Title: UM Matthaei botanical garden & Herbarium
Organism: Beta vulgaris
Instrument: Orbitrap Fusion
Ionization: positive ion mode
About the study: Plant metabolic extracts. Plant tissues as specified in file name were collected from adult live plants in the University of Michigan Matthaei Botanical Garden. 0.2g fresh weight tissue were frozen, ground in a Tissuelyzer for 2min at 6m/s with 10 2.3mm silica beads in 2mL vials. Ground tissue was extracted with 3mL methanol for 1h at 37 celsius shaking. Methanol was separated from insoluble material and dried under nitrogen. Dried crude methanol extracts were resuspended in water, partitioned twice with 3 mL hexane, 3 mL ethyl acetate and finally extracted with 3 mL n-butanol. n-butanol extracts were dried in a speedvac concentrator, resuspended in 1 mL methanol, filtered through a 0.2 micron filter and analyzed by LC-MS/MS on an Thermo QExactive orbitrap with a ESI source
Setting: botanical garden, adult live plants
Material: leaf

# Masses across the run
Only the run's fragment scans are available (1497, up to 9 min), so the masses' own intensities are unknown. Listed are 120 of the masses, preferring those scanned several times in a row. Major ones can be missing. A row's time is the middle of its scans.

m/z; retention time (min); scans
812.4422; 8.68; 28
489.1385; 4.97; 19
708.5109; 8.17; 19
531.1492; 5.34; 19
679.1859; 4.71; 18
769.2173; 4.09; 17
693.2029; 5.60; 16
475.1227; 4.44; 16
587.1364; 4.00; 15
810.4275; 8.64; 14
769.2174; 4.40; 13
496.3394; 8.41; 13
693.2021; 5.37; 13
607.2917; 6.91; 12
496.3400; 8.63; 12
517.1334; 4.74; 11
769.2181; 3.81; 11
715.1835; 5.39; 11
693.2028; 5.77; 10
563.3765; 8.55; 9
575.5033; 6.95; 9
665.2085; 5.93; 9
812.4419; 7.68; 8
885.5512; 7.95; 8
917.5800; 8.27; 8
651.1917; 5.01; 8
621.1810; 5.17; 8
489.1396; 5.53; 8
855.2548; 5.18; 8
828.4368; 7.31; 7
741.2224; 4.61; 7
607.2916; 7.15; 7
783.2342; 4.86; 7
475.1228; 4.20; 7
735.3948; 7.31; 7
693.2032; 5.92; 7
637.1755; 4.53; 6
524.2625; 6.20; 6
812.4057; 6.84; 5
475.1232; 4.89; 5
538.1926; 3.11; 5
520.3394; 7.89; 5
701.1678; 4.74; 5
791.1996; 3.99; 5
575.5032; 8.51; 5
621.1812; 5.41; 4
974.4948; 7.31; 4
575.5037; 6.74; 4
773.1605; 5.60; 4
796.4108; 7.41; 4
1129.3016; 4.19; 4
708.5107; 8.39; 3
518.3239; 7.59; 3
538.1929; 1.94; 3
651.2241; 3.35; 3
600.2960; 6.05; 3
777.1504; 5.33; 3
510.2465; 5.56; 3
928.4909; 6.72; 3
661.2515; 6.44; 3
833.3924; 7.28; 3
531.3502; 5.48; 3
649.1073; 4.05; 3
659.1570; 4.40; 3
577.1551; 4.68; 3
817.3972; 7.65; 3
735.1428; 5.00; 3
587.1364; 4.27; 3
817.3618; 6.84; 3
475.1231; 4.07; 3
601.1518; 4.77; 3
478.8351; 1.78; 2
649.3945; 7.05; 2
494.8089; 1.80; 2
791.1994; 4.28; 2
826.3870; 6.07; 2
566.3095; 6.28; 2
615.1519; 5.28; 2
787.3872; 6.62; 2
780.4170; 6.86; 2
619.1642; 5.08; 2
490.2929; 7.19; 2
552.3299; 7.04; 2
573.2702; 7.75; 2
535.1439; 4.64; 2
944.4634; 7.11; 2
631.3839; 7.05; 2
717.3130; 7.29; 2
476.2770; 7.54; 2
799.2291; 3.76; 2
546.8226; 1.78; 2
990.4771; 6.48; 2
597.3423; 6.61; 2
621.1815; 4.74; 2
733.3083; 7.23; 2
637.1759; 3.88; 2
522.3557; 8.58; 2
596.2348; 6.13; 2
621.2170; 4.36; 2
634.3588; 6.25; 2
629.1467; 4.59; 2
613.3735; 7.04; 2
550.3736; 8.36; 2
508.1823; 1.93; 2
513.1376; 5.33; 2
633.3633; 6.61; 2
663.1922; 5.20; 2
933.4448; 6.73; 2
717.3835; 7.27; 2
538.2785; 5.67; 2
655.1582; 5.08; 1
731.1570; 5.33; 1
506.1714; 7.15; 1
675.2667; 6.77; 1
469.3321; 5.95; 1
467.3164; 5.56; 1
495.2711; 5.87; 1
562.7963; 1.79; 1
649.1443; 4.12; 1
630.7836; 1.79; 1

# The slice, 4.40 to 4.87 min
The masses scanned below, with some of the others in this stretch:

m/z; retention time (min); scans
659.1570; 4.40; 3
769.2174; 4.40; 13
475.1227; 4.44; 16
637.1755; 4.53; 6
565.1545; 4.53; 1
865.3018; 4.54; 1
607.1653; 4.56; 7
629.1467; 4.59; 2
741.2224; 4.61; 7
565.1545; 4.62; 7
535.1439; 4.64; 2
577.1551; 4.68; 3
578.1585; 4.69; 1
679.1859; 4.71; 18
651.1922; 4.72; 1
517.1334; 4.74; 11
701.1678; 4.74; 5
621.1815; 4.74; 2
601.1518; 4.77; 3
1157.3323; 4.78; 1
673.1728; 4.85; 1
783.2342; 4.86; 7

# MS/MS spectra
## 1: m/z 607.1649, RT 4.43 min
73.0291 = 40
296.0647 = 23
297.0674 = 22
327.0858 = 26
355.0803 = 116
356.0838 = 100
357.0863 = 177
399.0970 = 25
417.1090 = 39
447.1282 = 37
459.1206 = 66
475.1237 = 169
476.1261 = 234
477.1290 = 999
Tentative composition C28H31O15+. Much of the strong signal is not assigned to this ion.

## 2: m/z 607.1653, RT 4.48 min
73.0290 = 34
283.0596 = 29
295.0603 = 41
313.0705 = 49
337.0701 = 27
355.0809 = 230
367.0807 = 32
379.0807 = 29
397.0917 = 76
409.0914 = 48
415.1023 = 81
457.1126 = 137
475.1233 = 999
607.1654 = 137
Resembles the [M+H]+ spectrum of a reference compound (O=c1c(-c2ccc(O)cc2)coc2c(C3OC(CO)C(O)C(OC4OCC(O)C(O)C4O)C3O)c(O)cc(O)c12, m/z 565.1552); the precursor differs by +C2H2O. So [M+H]+ of C28H30O15. Treat the relationship as a lead only.
Peaks:
  73.0290 C3H5O2+
  283.0596 C16H11O5+
  295.0603 C17H11O5+
  313.0705 C17H13O6+
  337.0701 C19H13O6+
  355.0809 C19H15O7+
  367.0807 C20H15O7+
  379.0807 C21H15O7+
  397.0917 C21H17O8+
  409.0914 C22H17O8+
  415.1023 C21H19O9+
  457.1126 C23H21O10+
  475.1233 C23H23O11+
  607.1654 C28H31O15+ precursor

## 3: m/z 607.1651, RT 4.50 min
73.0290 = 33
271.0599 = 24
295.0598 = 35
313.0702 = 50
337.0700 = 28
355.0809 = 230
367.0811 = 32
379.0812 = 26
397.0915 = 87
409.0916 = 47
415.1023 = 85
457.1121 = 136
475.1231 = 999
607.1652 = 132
Level 3: related to the [M+H]+ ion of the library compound, O=c1c(-c2ccc(O)cc2)coc2c(C3OC(CO)C(O)C(OC4OCC(O)C(O)C4O)C3O)c(O)cc(O)c12, with +C2H2O (+42.0106 Da). Likely C28H30O15, observed as [M+H]+. The scaffold is a hypothesis.
Peaks:
  73.0290 C3H5O2+
  271.0599 C15H11O5+
  295.0598 C17H11O5+
  313.0702 C17H13O6+
  337.0700 C19H13O6+
  355.0809 C19H15O7+
  367.0811 C20H15O7+
  379.0812 C21H15O7+
  397.0915 C21H17O8+
  409.0916 C22H17O8+
  415.1023 C21H19O9+
  457.1121 C23H21O10+
  475.1231 C23H23O11+
  607.1652 C28H31O15+ precursor

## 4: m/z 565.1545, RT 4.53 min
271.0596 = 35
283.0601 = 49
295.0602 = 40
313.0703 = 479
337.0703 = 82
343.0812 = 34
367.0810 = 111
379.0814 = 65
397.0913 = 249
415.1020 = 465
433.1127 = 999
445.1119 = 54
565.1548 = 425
C26H29O14+; most likely C26H28O14 as [M+H]+. No structure assigned.
Ranked candidates for C26H28O14 [M+H]+:
  0.34 O=c1cc(-c2ccc(O)cc2)oc2c(C3OC(CO)C(O)C(O)C3OC3OCC(O)C(O)C3O)c(O)cc(O)c12
  0.13 Isovitexin 2''-O-arabinoside, O=c1cc(-c2ccc(O)cc2)oc2cc(O)c(C3OC(CO)C(O)C(O)C3OC3OCC(O)C(O)C3O)c(O)c12
  0.53 none of these
Peaks:
  283.0601 C16H11O5+
  313.0703 C17H13O6+
  337.0703 C19H13O6+
  367.0810 C20H15O7+
  397.0913 C21H17O8+
  415.1020 C21H19O9+
  433.1127 C21H21O10+
  445.1119 C22H21O10+
  565.1548 C26H29O14+ precursor

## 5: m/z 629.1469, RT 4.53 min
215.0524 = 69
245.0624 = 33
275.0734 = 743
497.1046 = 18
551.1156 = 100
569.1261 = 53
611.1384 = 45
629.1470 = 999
C28H30NaO15+; most likely C28H30O15 as [M+Na]+. No structure assigned.
Peaks:
  215.0524 C7H12NaO6+
  245.0624 C8H14NaO7+
  275.0734 C9H16NaO8+
  551.1156 C26H24NaO12+ loss of C2H6O3
  569.1261 C26H26NaO13+ loss of C2H4O2
  611.1384 C28H28NaO14+ loss of H2O
  629.1470 C28H30NaO15+ precursor

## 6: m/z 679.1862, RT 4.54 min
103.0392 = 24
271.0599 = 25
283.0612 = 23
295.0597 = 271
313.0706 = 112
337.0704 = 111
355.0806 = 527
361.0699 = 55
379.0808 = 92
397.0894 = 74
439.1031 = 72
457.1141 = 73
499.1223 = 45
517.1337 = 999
C31H35O17+; most likely C31H34O17 as [M+H]+. No structure assigned. Likely class: Flavonoids.
Peaks:
  295.0597 C17H11O5+
  313.0706 C17H13O6+
  337.0704 C19H13O6+
  355.0806 C19H15O7+
  361.0699 C21H13O6+
  379.0808 C21H15O7+
  439.1031 C23H19O9+
  457.1141 C23H21O10+
  499.1223 C25H23O11+
  517.1337 C25H25O12+

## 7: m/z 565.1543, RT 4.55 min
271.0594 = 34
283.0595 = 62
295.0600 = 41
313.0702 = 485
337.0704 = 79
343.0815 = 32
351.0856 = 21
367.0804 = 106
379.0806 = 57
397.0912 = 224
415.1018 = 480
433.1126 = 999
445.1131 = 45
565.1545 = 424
C26H29O14+; most likely C26H28O14 as [M+H]+. No structure assigned.
Ranked candidates for C26H28O14 [M+H]+:
  0.34 O=c1cc(-c2ccc(O)cc2)oc2c(C3OC(CO)C(O)C(O)C3OC3OCC(O)C(O)C3O)c(O)cc(O)c12
  0.13 Isovitexin 2''-O-arabinoside, O=c1cc(-c2ccc(O)cc2)oc2cc(O)c(C3OC(CO)C(O)C(O)C3OC3OCC(O)C(O)C3O)c(O)c12
  0.53 none of these
Peaks:
  283.0595 C16H11O5+
  295.0600 C17H11O5+
  313.0702 C17H13O6+
  337.0704 C19H13O6+
  367.0804 C20H15O7+
  397.0912 C21H17O8+
  415.1018 C21H19O9+
  433.1126 C21H21O10+
  445.1131 C22H21O10+
  565.1545 C26H29O14+ precursor

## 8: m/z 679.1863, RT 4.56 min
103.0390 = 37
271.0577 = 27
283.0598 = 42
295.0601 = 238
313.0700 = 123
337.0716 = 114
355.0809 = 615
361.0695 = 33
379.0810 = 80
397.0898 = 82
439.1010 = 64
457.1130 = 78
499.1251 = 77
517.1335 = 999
C31H35O17+; most likely C31H34O17 as [M+H]+. No structure assigned. Likely class: Flavonoids.
Peaks:
  283.0598 C16H11O5+
  295.0601 C17H11O5+
  313.0700 C17H13O6+
  337.0716 C19H13O6+
  355.0809 C19H15O7+
  379.0810 C21H15O7+
  439.1010 C23H19O9+
  457.1130 C23H21O10+
  499.1251 C25H23O11+
  517.1335 C25H25O12+

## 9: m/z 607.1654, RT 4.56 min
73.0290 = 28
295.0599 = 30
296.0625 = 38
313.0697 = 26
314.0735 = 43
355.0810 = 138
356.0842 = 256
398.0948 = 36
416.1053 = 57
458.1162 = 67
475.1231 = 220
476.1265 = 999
The ion is C28H31O15+. This scan alone may not settle the call. Much of the strong signal is not assigned to this ion.

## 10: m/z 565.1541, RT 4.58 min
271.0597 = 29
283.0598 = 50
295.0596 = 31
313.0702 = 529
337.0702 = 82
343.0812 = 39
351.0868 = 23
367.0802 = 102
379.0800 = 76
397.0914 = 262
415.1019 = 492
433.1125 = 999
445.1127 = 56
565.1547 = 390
C26H29O14+; most likely C26H28O14 as [M+H]+. No structure assigned.
Ranked candidates for C26H28O14 [M+H]+:
  0.34 O=c1cc(-c2ccc(O)cc2)oc2c(C3OC(CO)C(O)C(O)C3OC3OCC(O)C(O)C3O)c(O)cc(O)c12
  0.13 Isovitexin 2''-O-arabinoside, O=c1cc(-c2ccc(O)cc2)oc2cc(O)c(C3OC(CO)C(O)C(O)C3OC3OCC(O)C(O)C3O)c(O)c12
  0.53 none of these
Peaks:
  283.0598 C16H11O5+
  313.0702 C17H13O6+
  337.0702 C19H13O6+
  367.0802 C20H15O7+
  397.0914 C21H17O8+
  415.1019 C21H19O9+
  433.1125 C21H21O10+
  445.1127 C22H21O10+
  565.1547 C26H29O14+ precursor

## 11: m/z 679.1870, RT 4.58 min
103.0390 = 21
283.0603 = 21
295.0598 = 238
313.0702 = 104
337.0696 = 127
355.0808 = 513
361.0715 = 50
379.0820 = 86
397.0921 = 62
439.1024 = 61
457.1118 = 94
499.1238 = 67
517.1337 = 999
C31H35O17+; most likely C31H34O17 as [M+H]+. No structure assigned. Likely class: Flavonoids.
Peaks:
  295.0598 C17H11O5+
  313.0702 C17H13O6+
  337.0696 C19H13O6+
  355.0808 C19H15O7+
  361.0715 C21H13O6+
  379.0820 C21H15O7+
  397.0921 C21H17O8+
  439.1024 C23H19O9+
  457.1118 C23H21O10+
  499.1238 C25H23O11+
  517.1337 C25H25O12+

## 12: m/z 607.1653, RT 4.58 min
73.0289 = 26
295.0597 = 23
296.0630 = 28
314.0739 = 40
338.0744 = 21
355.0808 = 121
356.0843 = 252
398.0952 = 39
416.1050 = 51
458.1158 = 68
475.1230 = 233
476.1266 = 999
The ion is C28H31O15+. This scan alone may not settle the call.

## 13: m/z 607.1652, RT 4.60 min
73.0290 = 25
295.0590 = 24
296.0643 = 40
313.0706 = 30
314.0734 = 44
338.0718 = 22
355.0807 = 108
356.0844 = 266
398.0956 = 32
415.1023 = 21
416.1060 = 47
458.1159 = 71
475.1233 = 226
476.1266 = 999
The ion is C28H31O15+. This scan alone may not settle the call. Much of the strong signal is not assigned to this ion.

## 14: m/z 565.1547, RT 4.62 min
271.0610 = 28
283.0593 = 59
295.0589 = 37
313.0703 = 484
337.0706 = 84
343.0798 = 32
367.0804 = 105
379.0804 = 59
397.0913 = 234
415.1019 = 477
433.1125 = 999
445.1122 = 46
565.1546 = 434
C26H29O14+; most likely C26H28O14 as [M+H]+. No structure assigned.
Ranked candidates for C26H28O14 [M+H]+:
  0.34 O=c1cc(-c2ccc(O)cc2)oc2c(C3OC(CO)C(O)C(O)C3OC3OCC(O)C(O)C3O)c(O)cc(O)c12
  0.13 Isovitexin 2''-O-arabinoside, O=c1cc(-c2ccc(O)cc2)oc2cc(O)c(C3OC(CO)C(O)C(O)C3OC3OCC(O)C(O)C3O)c(O)c12
  0.53 none of these
Peaks:
  283.0593 C16H11O5+
  313.0703 C17H13O6+
  337.0706 C19H13O6+
  367.0804 C20H15O7+
  397.0913 C21H17O8+
  415.1019 C21H19O9+
  433.1125 C21H21O10+
  445.1122 C22H21O10+
  565.1546 C26H29O14+ precursor

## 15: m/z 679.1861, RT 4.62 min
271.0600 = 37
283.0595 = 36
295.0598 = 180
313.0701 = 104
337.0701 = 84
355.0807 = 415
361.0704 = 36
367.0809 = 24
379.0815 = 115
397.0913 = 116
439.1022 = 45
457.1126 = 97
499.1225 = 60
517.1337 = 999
C31H35O17+; most likely C31H34O17 as [M+H]+. No structure assigned. Likely class: Flavonoids.
Peaks:
  295.0598 C17H11O5+
  313.0701 C17H13O6+
  337.0701 C19H13O6+
  355.0807 C19H15O7+
  379.0815 C21H15O7+
  397.0913 C21H17O8+
  439.1022 C23H19O9+
  457.1126 C23H21O10+
  499.1225 C25H23O11+
  517.1337 C25H25O12+

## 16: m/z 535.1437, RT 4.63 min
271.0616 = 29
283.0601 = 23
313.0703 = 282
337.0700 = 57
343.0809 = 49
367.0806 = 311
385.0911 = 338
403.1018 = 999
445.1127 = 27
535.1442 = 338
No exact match. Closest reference: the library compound, O=c1c(-c2ccc(O)cc2)coc2c(C3OC(CO)C(O)C(OC4OCC(O)C(O)C4O)C3O)c(O)cc(O)c12 ([M+H]+ 565.1552), shifted by -30.0106 (-CH2O). Formula C25H26O13, [M+H]+. The scaffold is a hypothesis.
Peaks:
  271.0616 C15H11O5+
  283.0601 C16H11O5+
  313.0703 C17H13O6+
  337.0700 C19H13O6+
  343.0809 C18H15O7+
  367.0806 C20H15O7+
  385.0911 C20H17O8+
  403.1018 C20H19O9+
  535.1442 C25H27O13+ precursor

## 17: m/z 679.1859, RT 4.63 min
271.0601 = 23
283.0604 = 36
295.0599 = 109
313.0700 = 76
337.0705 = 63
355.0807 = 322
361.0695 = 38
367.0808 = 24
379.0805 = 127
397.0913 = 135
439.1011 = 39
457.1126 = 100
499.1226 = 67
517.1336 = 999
C31H35O17+; most likely C31H34O17 as [M+H]+. No structure assigned. Likely class: Flavonoids.
Peaks:
  295.0599 C17H11O5+
  313.0700 C17H13O6+
  337.0705 C19H13O6+
  355.0807 C19H15O7+
  379.0805 C21H15O7+
  397.0913 C21H17O8+
  457.1126 C23H21O10+
  499.1226 C25H23O11+
  517.1336 C25H25O12+

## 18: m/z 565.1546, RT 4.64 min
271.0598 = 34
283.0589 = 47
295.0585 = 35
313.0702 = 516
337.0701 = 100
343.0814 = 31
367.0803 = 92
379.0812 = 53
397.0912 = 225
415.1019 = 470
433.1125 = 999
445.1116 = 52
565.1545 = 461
C26H29O14+; most likely C26H28O14 as [M+H]+. No structure assigned.
Ranked candidates for C26H28O14 [M+H]+:
  0.34 O=c1cc(-c2ccc(O)cc2)oc2c(C3OC(CO)C(O)C(O)C3OC3OCC(O)C(O)C3O)c(O)cc(O)c12
  0.13 Isovitexin 2''-O-arabinoside, O=c1cc(-c2ccc(O)cc2)oc2cc(O)c(C3OC(CO)C(O)C(O)C3OC3OCC(O)C(O)C3O)c(O)c12
  0.53 none of these
Peaks:
  313.0702 C17H13O6+
  337.0701 C19H13O6+
  367.0803 C20H15O7+
  397.0912 C21H17O8+
  415.1019 C21H19O9+
  433.1125 C21H21O10+
  445.1116 C22H21O10+
  565.1545 C26H29O14+ precursor

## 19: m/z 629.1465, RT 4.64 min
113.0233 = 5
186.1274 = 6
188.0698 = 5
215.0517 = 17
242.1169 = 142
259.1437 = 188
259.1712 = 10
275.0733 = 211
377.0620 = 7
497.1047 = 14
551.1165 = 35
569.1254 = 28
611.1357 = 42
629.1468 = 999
The ion is C28H30NaO15+. This scan alone may not settle the call.

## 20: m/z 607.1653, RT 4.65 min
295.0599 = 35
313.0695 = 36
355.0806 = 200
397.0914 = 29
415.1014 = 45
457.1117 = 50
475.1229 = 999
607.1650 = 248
C28H31O15+; most likely C28H30O15 as [M+H]+. No structure assigned.
Peaks:
  355.0806 C19H15O7+
  415.1014 C21H19O9+
  457.1117 C23H21O10+
  475.1229 C23H23O11+
  607.1650 C28H31O15+ precursor

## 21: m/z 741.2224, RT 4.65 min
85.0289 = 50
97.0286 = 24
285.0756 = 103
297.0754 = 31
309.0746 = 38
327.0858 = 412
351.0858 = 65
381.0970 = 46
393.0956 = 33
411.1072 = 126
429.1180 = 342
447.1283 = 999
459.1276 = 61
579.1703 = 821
C33H41O19+; most likely C33H40O19 as [M+H]+. No structure assigned.
Peaks:
  85.0289 C4H5O2+
  285.0756 C16H13O5+
  327.0858 C18H15O6+
  351.0858 C20H15O6+
  381.0970 C21H17O7+
  411.1072 C22H19O8+
  429.1180 C22H21O9+
  447.1283 C22H23O10+
  459.1276 C23H23O10+
  579.1703 C27H31O14+

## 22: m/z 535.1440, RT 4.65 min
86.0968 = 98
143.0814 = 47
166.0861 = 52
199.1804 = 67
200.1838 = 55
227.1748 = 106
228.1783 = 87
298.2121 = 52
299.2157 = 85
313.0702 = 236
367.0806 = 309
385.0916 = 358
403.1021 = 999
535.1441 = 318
C25H27O13+; most likely C25H26O13 as [M+H]+. No structure assigned. Likely class: Tannins. This scan alone may not settle the call.
Peaks:
  313.0702 C17H13O6+
  367.0806 C20H15O7+
  385.0916 C20H17O8+
  403.1021 C20H19O9+
  535.1441 C25H27O13+ precursor

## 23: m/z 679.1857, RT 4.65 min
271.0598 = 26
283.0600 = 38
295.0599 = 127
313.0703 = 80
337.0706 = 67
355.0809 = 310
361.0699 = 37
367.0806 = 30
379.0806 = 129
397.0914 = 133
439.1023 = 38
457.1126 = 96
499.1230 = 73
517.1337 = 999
C31H35O17+; most likely C31H34O17 as [M+H]+. No structure assigned. Likely class: Flavonoids.
Peaks:
  295.0599 C17H11O5+
  313.0703 C17H13O6+
  337.0706 C19H13O6+
  355.0809 C19H15O7+
  379.0806 C21H15O7+
  397.0914 C21H17O8+
  457.1126 C23H21O10+
  499.1230 C25H23O11+
  517.1337 C25H25O12+

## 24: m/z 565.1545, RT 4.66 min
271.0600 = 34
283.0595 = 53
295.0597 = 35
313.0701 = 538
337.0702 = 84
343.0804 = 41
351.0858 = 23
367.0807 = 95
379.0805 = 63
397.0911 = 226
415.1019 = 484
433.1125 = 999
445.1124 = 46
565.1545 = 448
C26H29O14+; most likely C26H28O14 as [M+H]+. No structure assigned.
Ranked candidates for C26H28O14 [M+H]+:
  0.34 O=c1cc(-c2ccc(O)cc2)oc2c(C3OC(CO)C(O)C(O)C3OC3OCC(O)C(O)C3O)c(O)cc(O)c12
  0.13 Isovitexin 2''-O-arabinoside, O=c1cc(-c2ccc(O)cc2)oc2cc(O)c(C3OC(CO)C(O)C(O)C3OC3OCC(O)C(O)C3O)c(O)c12
  0.53 none of these
Peaks:
  283.0595 C16H11O5+
  313.0701 C17H13O6+
  337.0702 C19H13O6+
  343.0804 C18H15O7+
  367.0807 C20H15O7+
  397.0911 C21H17O8+
  415.1019 C21H19O9+
  433.1125 C21H21O10+
  445.1124 C22H21O10+
  565.1545 C26H29O14+ precursor

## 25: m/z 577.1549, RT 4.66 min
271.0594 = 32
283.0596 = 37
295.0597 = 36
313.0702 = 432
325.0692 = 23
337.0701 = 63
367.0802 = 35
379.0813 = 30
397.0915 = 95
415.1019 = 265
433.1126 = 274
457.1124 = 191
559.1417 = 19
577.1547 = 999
C27H29O14+; most likely C27H28O14 as [M+H]+. No structure assigned. Likely class: Flavonoids.
Peaks:
  271.0594 C15H11O5+
  283.0596 C16H11O5+
  295.0597 C17H11O5+
  313.0702 C17H13O6+
  337.0701 C19H13O6+
  367.0802 C20H15O7+
  379.0813 C21H15O7+
  397.0915 C21H17O8+
  415.1019 C21H19O9+
  433.1126 C21H21O10+
  457.1124 C23H21O10+
  577.1547 C27H29O14+ precursor

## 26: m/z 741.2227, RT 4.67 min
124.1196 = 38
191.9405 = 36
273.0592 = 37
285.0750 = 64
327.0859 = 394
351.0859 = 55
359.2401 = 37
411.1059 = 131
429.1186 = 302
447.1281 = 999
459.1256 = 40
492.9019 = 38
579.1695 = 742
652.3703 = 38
C33H41O19+; most likely C33H40O19 as [M+H]+. No structure assigned.
Peaks:
  285.0750 C16H13O5+
  327.0859 C18H15O6+
  351.0859 C20H15O6+
  411.1059 C22H19O8+
  429.1186 C22H21O9+
  447.1281 C22H23O10+
  579.1695 C27H31O14+

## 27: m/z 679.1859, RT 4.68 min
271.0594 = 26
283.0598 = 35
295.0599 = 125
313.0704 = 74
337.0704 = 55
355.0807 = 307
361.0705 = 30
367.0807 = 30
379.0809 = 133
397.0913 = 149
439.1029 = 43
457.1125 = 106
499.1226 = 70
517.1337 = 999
C31H35O17+; most likely C31H34O17 as [M+H]+. No structure assigned. Likely class: Flavonoids.
Peaks:
  295.0599 C17H11O5+
  313.0704 C17H13O6+
  337.0704 C19H13O6+
  355.0807 C19H15O7+
  379.0809 C21H15O7+
  397.0913 C21H17O8+
  439.1029 C23H19O9+
  457.1125 C23H21O10+
  499.1226 C25H23O11+
  517.1337 C25H25O12+

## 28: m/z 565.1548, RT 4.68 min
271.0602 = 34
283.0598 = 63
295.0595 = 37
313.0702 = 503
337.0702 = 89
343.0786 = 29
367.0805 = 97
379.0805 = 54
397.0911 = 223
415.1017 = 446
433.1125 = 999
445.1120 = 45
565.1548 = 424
C26H29O14+; most likely C26H28O14 as [M+H]+. No structure assigned.
Ranked candidates for C26H28O14 [M+H]+:
  0.34 O=c1cc(-c2ccc(O)cc2)oc2c(C3OC(CO)C(O)C(O)C3OC3OCC(O)C(O)C3O)c(O)cc(O)c12
  0.13 Isovitexin 2''-O-arabinoside, O=c1cc(-c2ccc(O)cc2)oc2cc(O)c(C3OC(CO)C(O)C(O)C3OC3OCC(O)C(O)C3O)c(O)c12
  0.53 none of these
Peaks:
  283.0598 C16H11O5+
  313.0702 C17H13O6+
  337.0702 C19H13O6+
  367.0805 C20H15O7+
  397.0911 C21H17O8+
  415.1017 C21H19O9+
  433.1125 C21H21O10+
  445.1120 C22H21O10+
  565.1548 C26H29O14+ precursor

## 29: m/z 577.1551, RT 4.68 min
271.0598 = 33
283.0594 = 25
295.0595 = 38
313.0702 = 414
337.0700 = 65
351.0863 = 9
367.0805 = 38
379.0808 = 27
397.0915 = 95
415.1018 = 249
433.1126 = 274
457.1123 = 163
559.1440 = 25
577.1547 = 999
C27H29O14+; most likely C27H28O14 as [M+H]+. No structure assigned. Likely class: Flavonoids.
Peaks:
  271.0598 C15H11O5+
  283.0594 C16H11O5+
  295.0595 C17H11O5+
  313.0702 C17H13O6+
  337.0700 C19H13O6+
  367.0805 C20H15O7+
  379.0808 C21H15O7+
  397.0915 C21H17O8+
  415.1018 C21H19O9+
  433.1126 C21H21O10+
  457.1123 C23H21O10+
  559.1440 C27H27O13+ loss of H2O
  577.1547 C27H29O14+ precursor

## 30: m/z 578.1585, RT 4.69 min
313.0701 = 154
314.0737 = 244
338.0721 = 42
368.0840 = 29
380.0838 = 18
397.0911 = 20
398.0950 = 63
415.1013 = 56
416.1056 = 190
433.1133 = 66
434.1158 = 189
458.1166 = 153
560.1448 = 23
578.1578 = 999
The ion is C27H29O14+. What was isolated is the M+1 isotope of that ion.

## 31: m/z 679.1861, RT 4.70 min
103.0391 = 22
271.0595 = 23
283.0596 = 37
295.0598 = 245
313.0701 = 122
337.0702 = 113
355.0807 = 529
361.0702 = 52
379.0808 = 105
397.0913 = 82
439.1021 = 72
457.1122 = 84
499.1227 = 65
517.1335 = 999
C31H35O17+; most likely C31H34O17 as [M+H]+. No structure assigned. Likely class: Flavonoids.
Peaks:
  295.0598 C17H11O5+
  313.0701 C17H13O6+
  337.0702 C19H13O6+
  355.0807 C19H15O7+
  361.0702 C21H13O6+
  379.0808 C21H15O7+
  397.0913 C21H17O8+
  439.1021 C23H19O9+
  457.1122 C23H21O10+
  499.1227 C25H23O11+
  517.1335 C25H25O12+

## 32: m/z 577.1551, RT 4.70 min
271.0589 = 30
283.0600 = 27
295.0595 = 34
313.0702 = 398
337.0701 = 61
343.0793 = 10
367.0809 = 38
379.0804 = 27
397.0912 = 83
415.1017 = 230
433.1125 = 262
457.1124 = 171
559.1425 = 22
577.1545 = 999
C27H29O14+; most likely C27H28O14 as [M+H]+. No structure assigned. Likely class: Flavonoids.
Peaks:
  283.0600 C16H11O5+
  295.0595 C17H11O5+
  313.0702 C17H13O6+
  337.0701 C19H13O6+
  367.0809 C20H15O7+
  379.0804 C21H15O7+
  397.0912 C21H17O8+
  415.1017 C21H19O9+
  433.1125 C21H21O10+
  457.1124 C23H21O10+
  559.1425 C27H27O13+ loss of H2O
  577.1545 C27H29O14+ precursor

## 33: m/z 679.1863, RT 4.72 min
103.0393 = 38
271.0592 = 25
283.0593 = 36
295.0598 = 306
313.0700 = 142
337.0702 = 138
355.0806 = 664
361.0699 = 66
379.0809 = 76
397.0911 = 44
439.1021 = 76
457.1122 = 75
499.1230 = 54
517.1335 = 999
C31H35O17+; most likely C31H34O17 as [M+H]+. No structure assigned. Likely class: Flavonoids.
Peaks:
  295.0598 C17H11O5+
  313.0700 C17H13O6+
  337.0702 C19H13O6+
  355.0806 C19H15O7+
  361.0699 C21H13O6+
  379.0809 C21H15O7+
  397.0911 C21H17O8+
  439.1021 C23H19O9+
  457.1122 C23H21O10+
  499.1230 C25H23O11+
  517.1335 C25H25O12+

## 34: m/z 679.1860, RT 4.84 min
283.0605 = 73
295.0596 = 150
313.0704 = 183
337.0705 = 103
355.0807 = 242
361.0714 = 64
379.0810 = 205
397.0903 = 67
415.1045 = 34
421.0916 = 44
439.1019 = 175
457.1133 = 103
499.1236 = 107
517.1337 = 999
C31H35O17+; most likely C31H34O17 as [M+H]+. No structure assigned. Likely class: Flavonoids.
Peaks:
  283.0605 C16H11O5+
  295.0596 C17H11O5+
  313.0704 C17H13O6+
  337.0705 C19H13O6+
  355.0807 C19H15O7+
  361.0714 C21H13O6+
  379.0810 C21H15O7+
  397.0903 C21H17O8+
  421.0916 C23H17O8+
  439.1019 C23H19O9+
  457.1133 C23H21O10+
  499.1236 C25H23O11+
  517.1337 C25H25O12+

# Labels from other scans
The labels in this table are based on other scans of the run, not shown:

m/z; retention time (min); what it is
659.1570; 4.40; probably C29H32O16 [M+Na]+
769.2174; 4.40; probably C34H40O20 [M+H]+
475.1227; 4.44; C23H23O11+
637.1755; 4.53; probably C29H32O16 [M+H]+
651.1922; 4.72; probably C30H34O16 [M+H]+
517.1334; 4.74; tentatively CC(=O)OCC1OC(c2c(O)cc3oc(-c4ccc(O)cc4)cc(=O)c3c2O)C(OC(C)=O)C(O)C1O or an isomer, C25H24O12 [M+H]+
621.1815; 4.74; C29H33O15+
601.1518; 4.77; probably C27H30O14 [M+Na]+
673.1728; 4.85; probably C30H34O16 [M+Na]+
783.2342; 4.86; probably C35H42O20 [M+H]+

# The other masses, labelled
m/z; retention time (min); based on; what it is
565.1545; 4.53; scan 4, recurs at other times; probably C26H28O14 [M+H]+ (perhaps background, or a peak's tail)
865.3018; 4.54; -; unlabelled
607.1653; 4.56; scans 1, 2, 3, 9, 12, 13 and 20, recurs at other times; probably C28H30O15 [M+H]+ (perhaps background, or a peak's tail)
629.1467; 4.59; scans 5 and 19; probably C28H30O15 [M+Na]+
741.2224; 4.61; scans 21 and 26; probably C33H40O19 [M+H]+
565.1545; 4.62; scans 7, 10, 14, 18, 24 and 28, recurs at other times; probably C26H28O14 [M+H]+ (perhaps background, or a peak's tail)
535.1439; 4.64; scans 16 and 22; probably C25H26O13 [M+H]+
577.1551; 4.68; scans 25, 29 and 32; probably C27H28O14 [M+H]+
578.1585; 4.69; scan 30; perhaps an isotope peak of C27H29O14+
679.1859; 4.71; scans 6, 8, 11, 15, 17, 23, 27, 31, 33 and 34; probably C31H34O17 [M+H]+
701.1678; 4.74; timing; probably [M+Na]+ of the molecule that gives 679.1859 (C31H34O17)
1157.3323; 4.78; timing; probably [2M+H]+ of the molecule that gives 601.1518 (C27H30O14)

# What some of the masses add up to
- At 4.71 min, 2 masses probably come from one molecule, C31H34O17: 679.1859 [M+H]+ and 701.1678 [M+Na]+.
- At 4.77 min, 2 masses probably come from one molecule, C27H30O14: 601.1518 [M+Na]+ and 1157.3323 [2M+H]+.